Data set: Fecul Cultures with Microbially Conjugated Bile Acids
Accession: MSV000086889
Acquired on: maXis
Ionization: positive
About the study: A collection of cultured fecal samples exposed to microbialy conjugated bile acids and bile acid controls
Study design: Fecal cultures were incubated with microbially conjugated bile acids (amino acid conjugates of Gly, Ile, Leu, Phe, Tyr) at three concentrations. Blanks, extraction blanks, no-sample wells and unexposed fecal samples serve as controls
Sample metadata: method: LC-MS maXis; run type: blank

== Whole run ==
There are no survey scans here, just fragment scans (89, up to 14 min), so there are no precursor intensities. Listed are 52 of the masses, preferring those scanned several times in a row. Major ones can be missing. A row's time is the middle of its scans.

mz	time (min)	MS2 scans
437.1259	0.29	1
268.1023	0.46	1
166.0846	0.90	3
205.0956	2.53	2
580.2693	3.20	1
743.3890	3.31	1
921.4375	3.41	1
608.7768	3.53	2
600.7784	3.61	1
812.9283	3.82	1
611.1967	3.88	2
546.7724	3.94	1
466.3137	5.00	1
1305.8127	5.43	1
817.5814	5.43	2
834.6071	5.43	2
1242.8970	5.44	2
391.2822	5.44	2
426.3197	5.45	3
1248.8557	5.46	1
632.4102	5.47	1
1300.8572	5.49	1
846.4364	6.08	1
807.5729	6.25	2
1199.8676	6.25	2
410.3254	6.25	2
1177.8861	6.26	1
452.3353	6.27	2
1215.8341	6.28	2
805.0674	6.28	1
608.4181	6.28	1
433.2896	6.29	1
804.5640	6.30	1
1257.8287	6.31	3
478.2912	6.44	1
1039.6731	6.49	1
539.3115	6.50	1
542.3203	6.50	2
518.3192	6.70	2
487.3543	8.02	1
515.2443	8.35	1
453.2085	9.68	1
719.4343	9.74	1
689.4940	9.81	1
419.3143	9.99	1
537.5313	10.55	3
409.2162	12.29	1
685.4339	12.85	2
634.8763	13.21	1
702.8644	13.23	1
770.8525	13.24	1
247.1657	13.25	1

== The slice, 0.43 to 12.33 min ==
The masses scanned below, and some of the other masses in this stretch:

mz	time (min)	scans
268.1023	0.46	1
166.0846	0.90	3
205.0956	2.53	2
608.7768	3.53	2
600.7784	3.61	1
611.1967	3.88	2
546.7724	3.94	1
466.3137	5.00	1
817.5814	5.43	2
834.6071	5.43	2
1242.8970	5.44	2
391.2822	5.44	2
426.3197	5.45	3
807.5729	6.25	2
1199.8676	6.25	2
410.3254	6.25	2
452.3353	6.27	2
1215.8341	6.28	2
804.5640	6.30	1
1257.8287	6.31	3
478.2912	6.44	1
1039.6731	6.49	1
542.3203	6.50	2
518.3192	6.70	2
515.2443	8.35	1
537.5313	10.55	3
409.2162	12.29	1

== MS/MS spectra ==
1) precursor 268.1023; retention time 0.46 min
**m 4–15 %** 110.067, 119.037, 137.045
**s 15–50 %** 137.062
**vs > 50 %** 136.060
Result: C10H13N5O4, seen as [M+H]+; assigned to Adenosine, Nc1ncnc2c1ncn2C1OC(CO)C(O)C1O. Class: Purine nucleosides.
Ranked candidates for C10H13N5O4 [M+H]+:
Adenosine, Nc1ncnc2c1ncn2C1OC(CO)C(O)C1O 91%
other 9%
Assigned peaks:
m/z 137.045 C5H5N4O+

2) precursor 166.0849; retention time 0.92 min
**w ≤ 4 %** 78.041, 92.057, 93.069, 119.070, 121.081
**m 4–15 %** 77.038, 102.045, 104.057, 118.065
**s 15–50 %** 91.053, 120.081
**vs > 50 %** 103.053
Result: Tentative: Phenylalanine (C9H11NO2, [M+H]+), NC(Cc1ccccc1)C(=O)O, or a close isomer. Compound class: Carboxylic acids and derivatives.
Assigned peaks:
m/z 77.038 C6H5+ (loss of C3H7NO2)
m/z 91.053 C7H7+ (loss of C2H5NO2)
m/z 93.069 C7H9+ (loss of C2H3NO2)
m/z 103.053 C8H7+ (loss of CH5NO2)
m/z 118.065 C8H8N+ (loss of CH4O2)
m/z 120.081 C8H10N+ (loss of CH2O2)

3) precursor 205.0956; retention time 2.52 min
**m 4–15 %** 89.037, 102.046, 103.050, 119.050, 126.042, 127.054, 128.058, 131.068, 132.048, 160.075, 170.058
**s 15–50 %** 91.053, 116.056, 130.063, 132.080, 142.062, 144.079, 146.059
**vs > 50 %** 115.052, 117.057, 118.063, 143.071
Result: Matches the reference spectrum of Tryptophan. Formula C11H12N2O2, ion [M+H]+, structure NC(Cc1c[nH]c2ccccc12)C(=O)O. Stereochemistry is not determined. Class: Indoles and derivatives.
Assigned peaks:
m/z 89.037 C7H5+
m/z 91.053 C7H7+
m/z 115.052 C9H7+ (loss of C2H6N2O2)
m/z 118.063 C8H8N+ (loss of C3H5NO2)
m/z 127.054 C10H7+ (loss of CH6N2O2)
m/z 130.063 C9H8N+ indolylmethyl (quinolinium)
m/z 132.080 C9H10N+ (loss of C2H3NO2)
m/z 144.079 C10H10N+ (loss of CH3NO2)
m/z 146.059 C9H8NO+ (loss of C2H5NO)
m/z 170.058 C11H8NO+ (loss of H2O + NH3)

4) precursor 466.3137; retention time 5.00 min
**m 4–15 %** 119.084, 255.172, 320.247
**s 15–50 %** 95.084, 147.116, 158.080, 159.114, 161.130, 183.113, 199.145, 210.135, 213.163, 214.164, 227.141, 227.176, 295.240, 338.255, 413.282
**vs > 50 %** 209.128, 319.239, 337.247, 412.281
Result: Neutral formula C26H43NO6 ([M+H]+); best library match glycocholic acid, SMILES CC(CCC(=O)NCC(=O)O)C1CCC2C3C(O)CC4CC(O)CCC4(C)C3CC(O)C12C. Compound class: Steroids and steroid derivatives.
Assigned peaks:
m/z 119.084 C9H11+
m/z 147.116 C11H15+
m/z 158.080 C7H12NO3+
m/z 161.130 C12H17+
m/z 199.145 C15H19+
m/z 213.163 C16H21+
m/z 227.141 C16H19O+
m/z 227.176 C17H23+
m/z 319.239 C24H31+
m/z 337.247 C24H33O+
m/z 412.281 C26H38NO3+ (loss of 3 H2O)

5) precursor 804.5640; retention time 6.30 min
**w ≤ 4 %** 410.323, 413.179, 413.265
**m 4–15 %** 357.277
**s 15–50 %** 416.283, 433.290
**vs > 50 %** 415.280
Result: Best ion formula, uncertain: C39H82NO15+. This spectrum alone may not be enough to confirm it.
Ranked candidates for C39H78O15 [M+NH4]+:
CCCCCCCCCCCCCOCCOCCOCCOCCOCCOCCOCCOCCOCCOCCOCCOCCOCC(=O)O 24%
other 76%
Assigned peaks:
m/z 357.277 C24H37O2+
m/z 415.280 C26H39O4+
m/z 433.290 C26H41O5+

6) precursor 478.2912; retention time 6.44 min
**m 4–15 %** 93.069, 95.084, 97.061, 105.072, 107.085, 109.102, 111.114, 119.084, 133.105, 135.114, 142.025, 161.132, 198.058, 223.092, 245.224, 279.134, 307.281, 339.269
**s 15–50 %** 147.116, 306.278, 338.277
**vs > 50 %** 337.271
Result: Fragments are those of a lysophosphatidylethanolamine. Mass fits LPE 18:2, C23H44NO7P, as [M+H]+.
Assigned peaks:
m/z 93.069 C7H9+
m/z 95.084 C7H11+
m/z 107.085 C8H11+
m/z 119.084 C9H11+
m/z 142.025 C2H9NO4P+
m/z 147.116 C11H15+
m/z 161.132 C12H17+
m/z 245.224 C18H29+
m/z 279.134 C12H24O5P+
m/z 306.278 C20H36NO+
m/z 337.271 C21H37O3+

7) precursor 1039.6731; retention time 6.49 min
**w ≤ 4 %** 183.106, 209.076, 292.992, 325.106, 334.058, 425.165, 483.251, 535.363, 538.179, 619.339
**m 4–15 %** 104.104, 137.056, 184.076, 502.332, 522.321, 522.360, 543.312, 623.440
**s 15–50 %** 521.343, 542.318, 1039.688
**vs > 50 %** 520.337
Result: Best ion formula, uncertain: C52H101N2O14P2+. Some main peaks are unassigned, so the spectrum may be mixed.

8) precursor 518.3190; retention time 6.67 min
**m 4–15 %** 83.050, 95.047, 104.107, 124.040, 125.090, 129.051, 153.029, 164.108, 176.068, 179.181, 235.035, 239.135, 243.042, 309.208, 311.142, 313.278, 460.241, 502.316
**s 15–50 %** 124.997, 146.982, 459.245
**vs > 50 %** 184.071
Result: The ion is C24H50NNaO7P+. Class: Glycerophospholipids.
Assigned peaks:
m/z 104.107 C5H14NO+
m/z 129.051 C4H10NaO3+
m/z 146.982 C4H4O4P+
m/z 459.245 C21H41NaO7P+ (loss of C3H9N)
m/z 460.241 C20H40NNaO7P+ (loss of C4H10)

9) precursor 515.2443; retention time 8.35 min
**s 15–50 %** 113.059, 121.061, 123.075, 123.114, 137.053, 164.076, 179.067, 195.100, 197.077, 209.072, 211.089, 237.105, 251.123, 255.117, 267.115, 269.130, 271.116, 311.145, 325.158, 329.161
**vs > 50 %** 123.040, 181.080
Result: Best ion formula, uncertain: C21H35N6O9+. This spectrum alone may not be enough to confirm it.
Assigned peaks:
m/z 113.059 C6H9O2+
m/z 121.061 C3H9N2O3+
m/z 123.075 C3H11N2O3+
m/z 179.067 C6H7N6O+
m/z 195.100 C11H15O3+
m/z 237.105 C8H17N2O6+
m/z 329.161 C10H25N4O8+

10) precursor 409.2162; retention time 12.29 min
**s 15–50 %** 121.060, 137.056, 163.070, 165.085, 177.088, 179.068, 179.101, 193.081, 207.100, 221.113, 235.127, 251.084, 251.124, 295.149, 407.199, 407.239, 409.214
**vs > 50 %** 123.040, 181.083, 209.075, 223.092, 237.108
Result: Best ion formula, uncertain: C20H34NaO7+. This spectrum alone may not be enough to confirm it.
Assigned peaks:
m/z 121.060 C6H10NaO+
m/z 123.040 C5H8NaO2+
m/z 137.056 C6H10NaO2+
m/z 177.088 C9H14NaO2+
m/z 179.101 C9H16NaO2+
m/z 193.081 C9H14NaO3+
m/z 207.100 C12H15O3+
m/z 223.092 C10H16NaO4+
m/z 235.127 C12H20NaO3+
m/z 237.108 C11H18NaO4+
m/z 409.214 C20H34NaO7+ (precursor)

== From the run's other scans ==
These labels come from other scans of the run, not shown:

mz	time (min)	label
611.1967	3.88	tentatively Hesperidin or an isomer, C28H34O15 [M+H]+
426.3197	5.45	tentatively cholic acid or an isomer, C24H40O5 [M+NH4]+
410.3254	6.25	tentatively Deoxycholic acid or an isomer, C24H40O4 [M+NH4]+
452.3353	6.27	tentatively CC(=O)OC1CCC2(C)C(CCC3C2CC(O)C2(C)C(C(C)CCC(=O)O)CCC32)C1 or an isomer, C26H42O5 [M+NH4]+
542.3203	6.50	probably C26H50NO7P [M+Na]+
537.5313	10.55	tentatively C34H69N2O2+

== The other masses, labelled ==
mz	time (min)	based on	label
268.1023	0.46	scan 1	Adenosine, C10H13N5O4 [M+H]+
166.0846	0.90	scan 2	tentatively Phenylalanine or an isomer, C9H11NO2 [M+H]+
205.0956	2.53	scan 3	putatively Tryptophan, C11H12N2O2 [M+H]+
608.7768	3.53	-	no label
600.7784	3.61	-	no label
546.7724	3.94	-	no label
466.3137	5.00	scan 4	putatively glycocholic acid, C26H43NO6 [M+H]+
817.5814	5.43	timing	probably [2M+H]+ of the molecule that gives 426.3197 (tentatively cholic acid or an isomer)
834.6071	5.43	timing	probably [2M+NH4]+ of the molecule that gives 426.3197 (tentatively cholic acid or an isomer)
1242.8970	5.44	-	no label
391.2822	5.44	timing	probably [M+H-H2O]+ of the molecule that gives 426.3197 (tentatively cholic acid or an isomer)
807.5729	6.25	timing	probably [2M+Na]+ of the molecule that gives 410.3254 (tentatively Deoxycholic acid or an isomer)
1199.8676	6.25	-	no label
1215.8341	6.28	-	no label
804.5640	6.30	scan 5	tentatively C39H82NO15+
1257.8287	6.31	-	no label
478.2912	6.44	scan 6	LPE 18:2, C23H44NO7P [M+H]+
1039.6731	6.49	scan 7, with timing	probably [2M+H]+ of the molecule that gives 542.3203 (C26H50NO7P)
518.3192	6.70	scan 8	C24H50NNaO7P+
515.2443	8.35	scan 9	tentatively C21H35N6O9+
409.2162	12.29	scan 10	tentatively C20H34NaO7+

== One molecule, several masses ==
- At 5.45 min, 4 masses probably come from one molecule, tentatively cholic acid or an isomer (C24H40O5): 426.3197 [M+NH4]+, 391.2822 [M+H-H2O]+, 817.5814 [2M+H]+ and 834.6071 [2M+NH4]+.
- At 6.25 min, 2 masses probably come from one molecule, tentatively Deoxycholic acid or an isomer (C24H40O4): 410.3254 [M+NH4]+ and 807.5729 [2M+Na]+.
- At 6.50 min, 2 masses probably come from one molecule, C26H50NO7P: 542.3203 [M+Na]+ and 1039.6731 [2M+H]+.